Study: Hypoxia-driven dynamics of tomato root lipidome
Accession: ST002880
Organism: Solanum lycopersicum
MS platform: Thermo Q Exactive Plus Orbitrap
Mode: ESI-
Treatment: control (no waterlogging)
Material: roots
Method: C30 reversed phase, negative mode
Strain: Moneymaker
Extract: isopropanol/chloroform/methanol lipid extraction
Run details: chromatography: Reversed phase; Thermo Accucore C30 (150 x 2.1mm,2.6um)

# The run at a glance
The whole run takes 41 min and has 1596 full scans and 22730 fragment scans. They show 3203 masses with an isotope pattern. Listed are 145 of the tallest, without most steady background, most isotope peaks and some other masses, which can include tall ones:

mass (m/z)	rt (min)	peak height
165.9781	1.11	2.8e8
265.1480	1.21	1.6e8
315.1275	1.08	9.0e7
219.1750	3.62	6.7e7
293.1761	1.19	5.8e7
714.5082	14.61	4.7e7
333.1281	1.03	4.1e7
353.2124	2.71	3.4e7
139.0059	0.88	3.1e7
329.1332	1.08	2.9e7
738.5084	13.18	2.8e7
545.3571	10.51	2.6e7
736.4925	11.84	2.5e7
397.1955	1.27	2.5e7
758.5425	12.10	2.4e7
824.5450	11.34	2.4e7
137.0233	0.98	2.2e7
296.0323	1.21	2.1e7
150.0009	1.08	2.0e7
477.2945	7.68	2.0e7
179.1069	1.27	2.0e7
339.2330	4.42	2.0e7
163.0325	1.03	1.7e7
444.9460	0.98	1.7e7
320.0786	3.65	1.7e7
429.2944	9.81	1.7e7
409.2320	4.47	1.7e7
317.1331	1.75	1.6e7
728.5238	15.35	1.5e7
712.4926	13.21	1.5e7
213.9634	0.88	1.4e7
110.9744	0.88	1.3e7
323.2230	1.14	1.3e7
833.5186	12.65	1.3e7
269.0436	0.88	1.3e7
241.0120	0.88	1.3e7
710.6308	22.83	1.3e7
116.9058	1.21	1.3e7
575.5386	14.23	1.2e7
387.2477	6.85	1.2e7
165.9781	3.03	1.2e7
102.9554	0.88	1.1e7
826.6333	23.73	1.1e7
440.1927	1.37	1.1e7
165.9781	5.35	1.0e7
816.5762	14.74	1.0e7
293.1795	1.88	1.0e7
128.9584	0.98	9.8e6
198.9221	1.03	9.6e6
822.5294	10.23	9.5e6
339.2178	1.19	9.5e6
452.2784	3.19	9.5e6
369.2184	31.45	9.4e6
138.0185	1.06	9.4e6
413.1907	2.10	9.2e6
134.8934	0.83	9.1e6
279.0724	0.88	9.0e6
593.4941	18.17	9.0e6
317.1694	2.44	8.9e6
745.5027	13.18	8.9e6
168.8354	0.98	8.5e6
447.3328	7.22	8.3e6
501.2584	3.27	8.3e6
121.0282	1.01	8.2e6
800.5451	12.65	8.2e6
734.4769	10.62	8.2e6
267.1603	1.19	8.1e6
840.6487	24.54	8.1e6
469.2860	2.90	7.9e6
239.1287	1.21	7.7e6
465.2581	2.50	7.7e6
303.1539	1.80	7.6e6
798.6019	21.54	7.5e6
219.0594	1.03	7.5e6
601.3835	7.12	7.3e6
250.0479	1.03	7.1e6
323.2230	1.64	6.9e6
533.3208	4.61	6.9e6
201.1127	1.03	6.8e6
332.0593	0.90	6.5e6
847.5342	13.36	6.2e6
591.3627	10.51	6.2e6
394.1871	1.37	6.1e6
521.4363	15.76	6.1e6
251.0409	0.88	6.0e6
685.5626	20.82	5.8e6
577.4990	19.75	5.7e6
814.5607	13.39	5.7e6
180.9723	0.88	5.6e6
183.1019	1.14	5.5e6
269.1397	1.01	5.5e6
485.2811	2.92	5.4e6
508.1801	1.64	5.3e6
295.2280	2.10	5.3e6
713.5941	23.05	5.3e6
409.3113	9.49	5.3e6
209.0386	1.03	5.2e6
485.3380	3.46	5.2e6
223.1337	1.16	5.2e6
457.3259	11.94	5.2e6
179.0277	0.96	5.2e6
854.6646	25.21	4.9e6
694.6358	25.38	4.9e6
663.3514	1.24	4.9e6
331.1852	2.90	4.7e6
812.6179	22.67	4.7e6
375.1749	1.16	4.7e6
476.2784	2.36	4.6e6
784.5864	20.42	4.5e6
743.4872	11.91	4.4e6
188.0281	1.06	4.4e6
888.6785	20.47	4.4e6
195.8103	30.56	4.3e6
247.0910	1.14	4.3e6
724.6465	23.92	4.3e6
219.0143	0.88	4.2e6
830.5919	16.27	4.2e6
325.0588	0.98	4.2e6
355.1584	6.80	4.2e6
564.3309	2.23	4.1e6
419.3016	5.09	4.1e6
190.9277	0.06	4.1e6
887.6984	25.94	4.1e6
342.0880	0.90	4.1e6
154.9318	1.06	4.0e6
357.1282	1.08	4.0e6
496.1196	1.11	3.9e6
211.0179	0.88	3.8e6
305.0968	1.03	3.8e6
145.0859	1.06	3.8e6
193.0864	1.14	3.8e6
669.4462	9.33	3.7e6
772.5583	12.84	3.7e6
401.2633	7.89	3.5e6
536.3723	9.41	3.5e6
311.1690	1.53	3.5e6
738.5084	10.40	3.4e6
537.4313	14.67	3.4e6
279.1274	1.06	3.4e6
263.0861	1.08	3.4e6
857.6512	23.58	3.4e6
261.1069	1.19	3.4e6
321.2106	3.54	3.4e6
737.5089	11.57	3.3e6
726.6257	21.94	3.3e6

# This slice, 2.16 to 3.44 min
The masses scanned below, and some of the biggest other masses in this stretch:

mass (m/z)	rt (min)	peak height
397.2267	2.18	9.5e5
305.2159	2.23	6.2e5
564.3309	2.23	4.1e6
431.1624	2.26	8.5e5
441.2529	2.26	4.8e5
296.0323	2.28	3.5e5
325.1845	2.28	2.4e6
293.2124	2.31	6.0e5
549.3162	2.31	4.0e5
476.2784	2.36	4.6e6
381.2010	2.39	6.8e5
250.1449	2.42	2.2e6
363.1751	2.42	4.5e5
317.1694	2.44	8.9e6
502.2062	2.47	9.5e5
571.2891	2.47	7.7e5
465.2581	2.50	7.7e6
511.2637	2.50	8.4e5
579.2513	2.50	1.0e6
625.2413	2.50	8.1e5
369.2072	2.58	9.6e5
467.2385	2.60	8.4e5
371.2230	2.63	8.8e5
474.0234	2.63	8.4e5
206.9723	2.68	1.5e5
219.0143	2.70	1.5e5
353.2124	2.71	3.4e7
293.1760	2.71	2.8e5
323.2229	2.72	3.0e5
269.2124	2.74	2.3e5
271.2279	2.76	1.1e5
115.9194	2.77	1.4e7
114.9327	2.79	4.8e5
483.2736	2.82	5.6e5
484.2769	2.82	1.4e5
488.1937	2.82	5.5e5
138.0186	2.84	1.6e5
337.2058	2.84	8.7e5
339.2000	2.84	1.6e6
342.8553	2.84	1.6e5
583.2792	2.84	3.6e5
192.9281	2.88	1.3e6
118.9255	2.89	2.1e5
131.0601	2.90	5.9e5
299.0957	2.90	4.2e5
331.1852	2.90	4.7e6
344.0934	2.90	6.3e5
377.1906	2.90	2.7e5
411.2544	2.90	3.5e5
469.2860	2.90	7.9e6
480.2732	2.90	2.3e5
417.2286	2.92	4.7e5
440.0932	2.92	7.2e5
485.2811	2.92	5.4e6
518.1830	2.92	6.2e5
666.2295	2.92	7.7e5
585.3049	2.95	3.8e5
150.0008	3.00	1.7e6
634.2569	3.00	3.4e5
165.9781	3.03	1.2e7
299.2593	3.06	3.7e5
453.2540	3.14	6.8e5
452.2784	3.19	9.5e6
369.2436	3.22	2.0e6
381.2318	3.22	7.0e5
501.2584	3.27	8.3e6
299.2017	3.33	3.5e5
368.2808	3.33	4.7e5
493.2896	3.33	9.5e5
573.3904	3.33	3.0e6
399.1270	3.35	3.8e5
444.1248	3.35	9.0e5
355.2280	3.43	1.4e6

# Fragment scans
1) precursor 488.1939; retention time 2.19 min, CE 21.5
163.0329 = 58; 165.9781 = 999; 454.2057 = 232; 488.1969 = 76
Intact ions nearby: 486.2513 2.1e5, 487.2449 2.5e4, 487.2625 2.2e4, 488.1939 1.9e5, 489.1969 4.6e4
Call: C26H34NO4S2-; most likely C26H35NO4S2 as [M-H]-. No structure assigned.
Peaks: m/z 488.1969 C26H34NO4S2- (precursor); m/z 454.2057 C26H32NO4S-; m/z 165.9781 C7H4NS2-

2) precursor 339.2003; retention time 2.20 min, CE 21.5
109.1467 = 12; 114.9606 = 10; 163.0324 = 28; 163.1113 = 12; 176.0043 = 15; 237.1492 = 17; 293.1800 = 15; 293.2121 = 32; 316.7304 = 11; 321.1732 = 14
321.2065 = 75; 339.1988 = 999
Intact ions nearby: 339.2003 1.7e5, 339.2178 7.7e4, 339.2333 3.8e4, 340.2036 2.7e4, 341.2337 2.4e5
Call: Best ion formula, uncertain: C19H31O3S-. A better scan would help confirm this.

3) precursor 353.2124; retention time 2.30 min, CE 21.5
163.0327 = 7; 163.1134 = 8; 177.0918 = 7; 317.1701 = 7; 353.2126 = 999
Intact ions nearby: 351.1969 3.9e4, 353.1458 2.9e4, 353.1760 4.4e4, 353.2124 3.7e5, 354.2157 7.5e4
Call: Ion formula C23H29O3-; adduct and structure open.
Peaks: m/z 353.2126 C23H29O3- (precursor); m/z 177.0918 C11H13O2-; m/z 163.1134 C11H15O-
Candidates for C23H30O3 [M-H]-, with the chance of each: Cc1cc(C(C)(C)C)cc(Cc2cc(C(C)(C)C)cc(C=O)c2O)c1O 0.25; other 0.75

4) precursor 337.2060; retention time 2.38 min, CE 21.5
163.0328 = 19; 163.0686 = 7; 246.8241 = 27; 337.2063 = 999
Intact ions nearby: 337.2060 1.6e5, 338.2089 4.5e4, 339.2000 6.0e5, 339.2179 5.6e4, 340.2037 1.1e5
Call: Best ion formula, uncertain: C16H33O5S-. Another ion of the same compound would help confirm this.

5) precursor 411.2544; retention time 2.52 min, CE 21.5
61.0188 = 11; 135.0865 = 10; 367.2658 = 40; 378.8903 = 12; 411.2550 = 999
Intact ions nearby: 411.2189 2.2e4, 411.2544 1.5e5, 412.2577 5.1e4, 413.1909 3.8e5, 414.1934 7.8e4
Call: C26H35O4-; most likely C26H36O4 as [M-H]-. No structure assigned.

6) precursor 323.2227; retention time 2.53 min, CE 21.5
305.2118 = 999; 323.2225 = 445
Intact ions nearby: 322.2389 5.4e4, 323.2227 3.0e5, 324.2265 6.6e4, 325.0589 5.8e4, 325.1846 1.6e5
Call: Ion formula C19H31O4-; adduct and structure open.
Peaks: m/z 323.2225 C19H31O4- (precursor); m/z 305.2118 C19H29O3-

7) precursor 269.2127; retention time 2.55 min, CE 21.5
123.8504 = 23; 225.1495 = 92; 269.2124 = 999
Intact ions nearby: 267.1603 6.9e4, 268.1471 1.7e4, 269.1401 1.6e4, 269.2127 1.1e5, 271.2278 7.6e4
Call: Best ion formula, uncertain: C16H29O3-. A better scan would help confirm this.
Peaks: m/z 269.2124 C16H29O3- (precursor); m/z 225.1495 C13H21O3-

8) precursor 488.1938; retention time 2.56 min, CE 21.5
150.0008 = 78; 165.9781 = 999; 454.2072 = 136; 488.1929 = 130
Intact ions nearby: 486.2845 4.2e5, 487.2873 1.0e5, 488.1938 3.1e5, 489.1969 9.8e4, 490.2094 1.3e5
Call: C26H34NO4S2-; most likely C26H35NO4S2 as [M-H]-. No structure assigned.
Peaks: m/z 488.1929 C26H34NO4S2- (precursor); m/z 165.9781 C7H4NS2-

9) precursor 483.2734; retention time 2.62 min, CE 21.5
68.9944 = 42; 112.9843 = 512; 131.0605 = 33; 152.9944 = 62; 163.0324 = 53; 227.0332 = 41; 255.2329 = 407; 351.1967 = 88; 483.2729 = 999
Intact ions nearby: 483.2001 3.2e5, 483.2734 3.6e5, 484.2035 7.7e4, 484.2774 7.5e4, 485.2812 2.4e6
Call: lysophosphatidylglycerol; LPG 16:0; C22H45O9P; [M-H]-.
Peaks: m/z 483.2729 C22H44O9P- (precursor); m/z 255.2329 C16H31O2-; m/z 227.0332 C6H12O7P-

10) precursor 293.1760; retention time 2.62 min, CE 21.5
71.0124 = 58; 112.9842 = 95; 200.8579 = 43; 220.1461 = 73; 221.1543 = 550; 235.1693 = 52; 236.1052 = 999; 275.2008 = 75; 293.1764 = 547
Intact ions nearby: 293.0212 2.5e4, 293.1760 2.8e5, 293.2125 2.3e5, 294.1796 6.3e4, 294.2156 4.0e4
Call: C17H25O4-; most likely C17H26O4 as [M-H]-. No structure assigned.
Peaks: m/z 293.1764 C17H25O4- (precursor); m/z 236.1052 C13H16O4-•; m/z 235.1693 C15H23O2-; m/z 221.1543 C14H21O2-
Candidates for C17H26O4 [M-H]-, with the chance of each: CC(C)(C)C1=CC(O)(CCC(=O)O)C=C(C(C)(C)C)C1=O 0.36; CCOC(=O)C1=CC(O)(C(C)(C)C)C(=O)C(C(C)(C)C)=C1 0.04; (3,5-ditert-butyl-4-hydroxyphenyl) 3-hydroxypropanoate, CC(C)(C)c1cc(OC(=O)CCO)cc(C(C)(C)C)c1O 0.04; other 0.56

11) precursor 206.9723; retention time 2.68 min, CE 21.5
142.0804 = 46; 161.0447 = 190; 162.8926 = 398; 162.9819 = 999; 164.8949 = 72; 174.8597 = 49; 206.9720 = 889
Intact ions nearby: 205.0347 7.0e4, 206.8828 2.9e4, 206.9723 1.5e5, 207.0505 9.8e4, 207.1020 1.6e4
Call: Reads as inorganic or metal-containing ion.

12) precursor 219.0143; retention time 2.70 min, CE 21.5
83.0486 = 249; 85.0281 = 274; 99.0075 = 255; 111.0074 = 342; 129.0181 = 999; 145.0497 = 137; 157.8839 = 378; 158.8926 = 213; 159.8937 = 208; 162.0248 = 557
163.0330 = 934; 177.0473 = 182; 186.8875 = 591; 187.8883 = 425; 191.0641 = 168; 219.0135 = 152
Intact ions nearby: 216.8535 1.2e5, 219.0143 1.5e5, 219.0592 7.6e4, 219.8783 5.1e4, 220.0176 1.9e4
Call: Ion formula C7H7O8-; adduct and structure open. A better scan would help confirm this.

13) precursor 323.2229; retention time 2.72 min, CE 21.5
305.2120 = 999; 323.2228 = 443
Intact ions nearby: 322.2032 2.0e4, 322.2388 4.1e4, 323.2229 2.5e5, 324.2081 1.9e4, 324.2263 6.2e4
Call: Ion formula C19H31O4-; adduct and structure open.
Peaks: m/z 323.2228 C19H31O4- (precursor); m/z 305.2120 C19H29O3-

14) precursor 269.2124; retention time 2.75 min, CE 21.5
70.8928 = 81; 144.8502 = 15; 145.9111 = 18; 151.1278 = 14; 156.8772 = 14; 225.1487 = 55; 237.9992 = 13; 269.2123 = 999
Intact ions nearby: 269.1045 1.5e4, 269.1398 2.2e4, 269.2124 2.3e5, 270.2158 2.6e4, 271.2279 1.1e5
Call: Best ion formula, uncertain: C16H29O3-.

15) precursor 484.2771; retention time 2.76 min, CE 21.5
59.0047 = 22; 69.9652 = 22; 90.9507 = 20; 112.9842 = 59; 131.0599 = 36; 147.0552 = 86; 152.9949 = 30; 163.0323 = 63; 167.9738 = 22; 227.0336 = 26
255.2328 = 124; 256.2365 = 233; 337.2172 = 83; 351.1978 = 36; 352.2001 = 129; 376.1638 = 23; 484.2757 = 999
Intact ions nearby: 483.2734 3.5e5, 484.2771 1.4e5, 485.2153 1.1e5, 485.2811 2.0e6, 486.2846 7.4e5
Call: Best ion formula, uncertain: C22H44O9P-. The selected precursor is its M+1 isotope peak.

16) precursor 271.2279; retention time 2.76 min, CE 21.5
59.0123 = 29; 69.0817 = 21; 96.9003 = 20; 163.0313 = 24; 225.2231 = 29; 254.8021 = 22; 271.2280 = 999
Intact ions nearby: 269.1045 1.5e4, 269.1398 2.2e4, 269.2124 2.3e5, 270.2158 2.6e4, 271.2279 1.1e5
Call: Ion formula C16H31O3-; adduct and structure open.

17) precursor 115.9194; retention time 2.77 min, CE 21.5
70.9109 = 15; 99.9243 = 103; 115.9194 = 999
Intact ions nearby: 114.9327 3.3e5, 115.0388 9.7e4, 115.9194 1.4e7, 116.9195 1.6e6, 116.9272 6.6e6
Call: Reads as inorganic or metal-containing ion. A better scan would help confirm this.

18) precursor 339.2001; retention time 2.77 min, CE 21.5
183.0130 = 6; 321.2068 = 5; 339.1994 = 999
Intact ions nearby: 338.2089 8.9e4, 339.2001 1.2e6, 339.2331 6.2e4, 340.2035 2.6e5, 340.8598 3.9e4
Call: C19H31O3S-; most likely C19H32O3S as [M-H]-. No structure assigned. A better scan would help confirm this.
Peaks: m/z 339.1994 C19H31O3S- (precursor); m/z 183.0130 C8H7O3S-
Candidates for C19H32O3S [M-H]-, with the chance of each: 4-tridecylbenzenesulfonic acid, CCCCCCCCCCCCCc1ccc(S(=O)(=O)O)cc1 0.08; 4-tridecan-3-ylbenzenesulfonic acid, CCCCCCCCCCC(CC)c1ccc(S(=O)(=O)O)cc1 0.03; other 0.89

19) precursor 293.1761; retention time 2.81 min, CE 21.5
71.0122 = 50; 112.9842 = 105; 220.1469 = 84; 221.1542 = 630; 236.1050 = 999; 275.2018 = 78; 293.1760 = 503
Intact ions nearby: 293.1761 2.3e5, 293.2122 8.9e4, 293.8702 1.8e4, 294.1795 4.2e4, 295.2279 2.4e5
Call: C17H25O4-; most likely C17H26O4 as [M-H]-. No structure assigned.
Peaks: m/z 293.1760 C17H25O4- (precursor); m/z 236.1050 C13H16O4-•; m/z 221.1542 C14H21O2-
Candidates for C17H26O4 [M-H]-, with the chance of each: CC(C)(C)C1=CC(O)(CCC(=O)O)C=C(C(C)(C)C)C1=O 0.36; CCOC(=O)C1=CC(O)(C(C)(C)C)C(=O)C(C(C)(C)C)=C1 0.04; (3,5-ditert-butyl-4-hydroxyphenyl) 3-hydroxypropanoate, CC(C)(C)c1cc(OC(=O)CCO)cc(C(C)(C)C)c1O 0.04; other 0.56

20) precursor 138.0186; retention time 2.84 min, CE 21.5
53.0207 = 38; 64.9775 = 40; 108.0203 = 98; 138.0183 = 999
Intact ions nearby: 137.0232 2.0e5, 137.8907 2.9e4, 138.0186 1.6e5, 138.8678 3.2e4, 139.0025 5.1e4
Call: Reads as inorganic or metal-containing ion. A better scan would help confirm this.

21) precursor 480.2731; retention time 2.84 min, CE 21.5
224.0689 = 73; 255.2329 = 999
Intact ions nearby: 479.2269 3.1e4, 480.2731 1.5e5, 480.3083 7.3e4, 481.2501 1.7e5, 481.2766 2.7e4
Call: C22H43NO8P-; most likely C22H44NO8P as [M-H]-. No structure assigned. Likely class: Glycerophospholipids.
Peaks: m/z 255.2329 C16H31O2-; m/z 224.0689 C7H15NO5P-
Candidates for C22H44NO8P [M-H]-, with the chance of each: CCCCCCCCCCCCCCCC(=O)OCC(COP(=O)(O)OCCN)OC=O (in silico) 0.10; 1,2-diheptanoyl-glycero-3-phosphocholine, CCCCCCC(=O)OCC(COP(=O)([O-])OCC[N+](C)(C)C)OC(=O)CCCCCC 0.09; other 0.81

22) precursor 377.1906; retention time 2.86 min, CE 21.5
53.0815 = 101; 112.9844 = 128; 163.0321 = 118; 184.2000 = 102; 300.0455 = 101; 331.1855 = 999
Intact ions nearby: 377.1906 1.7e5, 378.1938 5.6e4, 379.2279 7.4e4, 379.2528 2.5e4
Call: Formula candidates: C20H29N2O3S- 0.29. Precursor loses CH2O2 to 331.1855.

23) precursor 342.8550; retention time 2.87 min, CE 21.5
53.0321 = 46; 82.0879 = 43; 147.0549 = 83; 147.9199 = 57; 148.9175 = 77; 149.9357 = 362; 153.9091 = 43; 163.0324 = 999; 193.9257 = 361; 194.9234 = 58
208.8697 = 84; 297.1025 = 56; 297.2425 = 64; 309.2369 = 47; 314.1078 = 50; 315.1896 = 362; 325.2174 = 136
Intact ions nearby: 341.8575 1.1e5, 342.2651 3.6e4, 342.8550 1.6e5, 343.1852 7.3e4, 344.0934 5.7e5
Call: Reads as inorganic or metal-containing ion. A better scan would help confirm this.

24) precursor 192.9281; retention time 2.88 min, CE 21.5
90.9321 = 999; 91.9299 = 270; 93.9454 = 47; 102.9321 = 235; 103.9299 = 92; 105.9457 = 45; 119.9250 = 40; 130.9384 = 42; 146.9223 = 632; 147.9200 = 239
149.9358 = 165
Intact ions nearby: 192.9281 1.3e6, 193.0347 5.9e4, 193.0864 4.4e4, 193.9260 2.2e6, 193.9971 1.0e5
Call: Reads as inorganic or metal-containing ion.

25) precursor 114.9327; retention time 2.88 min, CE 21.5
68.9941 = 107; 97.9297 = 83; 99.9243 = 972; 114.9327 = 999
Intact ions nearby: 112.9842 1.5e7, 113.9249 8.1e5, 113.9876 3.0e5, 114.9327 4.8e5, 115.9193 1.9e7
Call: Reads as inorganic or metal-containing ion. A better scan would help confirm this.

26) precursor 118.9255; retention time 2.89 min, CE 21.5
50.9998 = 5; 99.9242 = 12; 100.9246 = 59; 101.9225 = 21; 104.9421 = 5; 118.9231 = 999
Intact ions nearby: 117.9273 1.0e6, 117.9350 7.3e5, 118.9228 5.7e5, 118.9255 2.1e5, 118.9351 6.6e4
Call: Reads as inorganic or metal-containing ion.

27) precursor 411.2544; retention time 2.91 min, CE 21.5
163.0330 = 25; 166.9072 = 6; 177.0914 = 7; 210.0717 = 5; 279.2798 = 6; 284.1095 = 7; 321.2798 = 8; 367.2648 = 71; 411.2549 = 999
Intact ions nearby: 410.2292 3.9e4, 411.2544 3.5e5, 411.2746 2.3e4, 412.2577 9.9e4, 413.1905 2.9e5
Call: Best ion formula, uncertain: C26H35O4-.
Peaks: m/z 411.2549 C26H35O4- (precursor); m/z 367.2648 C25H35O2-; m/z 177.0914 C11H13O2-
Candidates for C26H36O4 [M-H]-, with the chance of each: CC(C)C1=CC23CCC4C(C)(C(=O)O)CCCC4(C)C2CC1C1C(=O)CCC(=O)C13 0.14; other 0.86

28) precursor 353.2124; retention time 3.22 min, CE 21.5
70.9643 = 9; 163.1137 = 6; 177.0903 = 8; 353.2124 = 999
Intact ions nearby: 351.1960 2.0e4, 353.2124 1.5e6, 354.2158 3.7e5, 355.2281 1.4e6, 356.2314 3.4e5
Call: Best ion formula, uncertain: C23H29O3-.

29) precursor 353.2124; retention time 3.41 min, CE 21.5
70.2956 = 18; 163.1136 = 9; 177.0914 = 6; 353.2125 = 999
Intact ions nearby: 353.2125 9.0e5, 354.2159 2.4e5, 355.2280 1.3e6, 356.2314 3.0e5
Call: C23H29O3-; most likely C23H30O3 as [M-H]-. No structure assigned.

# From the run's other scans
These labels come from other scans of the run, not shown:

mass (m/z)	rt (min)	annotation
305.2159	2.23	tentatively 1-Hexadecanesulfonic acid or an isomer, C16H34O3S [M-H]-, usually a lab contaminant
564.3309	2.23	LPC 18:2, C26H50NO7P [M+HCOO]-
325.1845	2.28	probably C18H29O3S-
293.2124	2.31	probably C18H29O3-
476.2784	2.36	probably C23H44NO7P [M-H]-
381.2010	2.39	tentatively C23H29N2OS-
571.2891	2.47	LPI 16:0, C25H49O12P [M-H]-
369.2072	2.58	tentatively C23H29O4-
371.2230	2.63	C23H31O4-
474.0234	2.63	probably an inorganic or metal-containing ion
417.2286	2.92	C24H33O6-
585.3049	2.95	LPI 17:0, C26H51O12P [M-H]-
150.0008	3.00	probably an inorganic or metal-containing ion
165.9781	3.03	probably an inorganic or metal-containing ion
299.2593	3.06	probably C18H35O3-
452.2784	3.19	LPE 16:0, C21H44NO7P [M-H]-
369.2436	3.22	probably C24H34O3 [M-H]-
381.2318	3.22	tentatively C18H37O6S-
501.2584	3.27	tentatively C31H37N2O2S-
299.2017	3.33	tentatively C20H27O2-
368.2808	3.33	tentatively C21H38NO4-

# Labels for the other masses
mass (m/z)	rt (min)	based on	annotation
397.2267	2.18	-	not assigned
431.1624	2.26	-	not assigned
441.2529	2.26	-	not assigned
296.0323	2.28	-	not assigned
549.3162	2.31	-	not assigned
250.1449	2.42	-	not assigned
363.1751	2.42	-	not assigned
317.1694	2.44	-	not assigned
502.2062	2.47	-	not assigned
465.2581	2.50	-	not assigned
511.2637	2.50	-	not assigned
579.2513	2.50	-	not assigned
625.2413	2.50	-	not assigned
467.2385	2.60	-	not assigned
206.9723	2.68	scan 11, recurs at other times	probably an inorganic or metal-containing ion (perhaps background, or a peak's tail)
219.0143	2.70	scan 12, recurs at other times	probably C7H7O8- (perhaps background, or a peak's tail)
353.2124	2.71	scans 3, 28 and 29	probably C23H30O3 [M-H]-
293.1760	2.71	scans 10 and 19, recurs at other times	probably C17H26O4 [M-H]- (perhaps background, or a peak's tail)
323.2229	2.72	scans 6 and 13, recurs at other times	C19H31O4- (perhaps background, or a peak's tail)
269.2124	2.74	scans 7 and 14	tentatively C16H29O3-
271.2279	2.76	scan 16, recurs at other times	probably C16H31O3- (perhaps background, or a peak's tail)
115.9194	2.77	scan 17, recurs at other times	probably an inorganic or metal-containing ion (perhaps background, or a peak's tail)
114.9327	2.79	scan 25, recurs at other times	probably an inorganic or metal-containing ion (perhaps background, or a peak's tail)
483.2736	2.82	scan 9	LPG 16:0, C22H45O9P [M-H]-
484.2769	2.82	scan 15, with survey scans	probably an isotope peak of 483.2736
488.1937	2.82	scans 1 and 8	probably C26H35NO4S2 [M-H]-
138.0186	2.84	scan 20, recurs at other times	probably an inorganic or metal-containing ion (perhaps background, or a peak's tail)
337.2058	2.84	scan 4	tentatively C16H33O5S-
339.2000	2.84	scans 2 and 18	probably C19H32O3S [M-H]-
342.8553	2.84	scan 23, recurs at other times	probably an inorganic or metal-containing ion (perhaps background, or a peak's tail)
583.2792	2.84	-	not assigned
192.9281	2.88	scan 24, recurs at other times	probably an inorganic or metal-containing ion (perhaps background, or a peak's tail)
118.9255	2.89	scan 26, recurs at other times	probably an inorganic or metal-containing ion (perhaps background, or a peak's tail)
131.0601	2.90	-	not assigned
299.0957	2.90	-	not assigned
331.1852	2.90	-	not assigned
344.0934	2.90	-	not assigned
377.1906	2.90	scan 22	not assigned
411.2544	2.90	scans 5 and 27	probably C26H36O4 [M-H]-
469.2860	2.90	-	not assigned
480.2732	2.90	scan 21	probably C22H44NO8P [M-H]-
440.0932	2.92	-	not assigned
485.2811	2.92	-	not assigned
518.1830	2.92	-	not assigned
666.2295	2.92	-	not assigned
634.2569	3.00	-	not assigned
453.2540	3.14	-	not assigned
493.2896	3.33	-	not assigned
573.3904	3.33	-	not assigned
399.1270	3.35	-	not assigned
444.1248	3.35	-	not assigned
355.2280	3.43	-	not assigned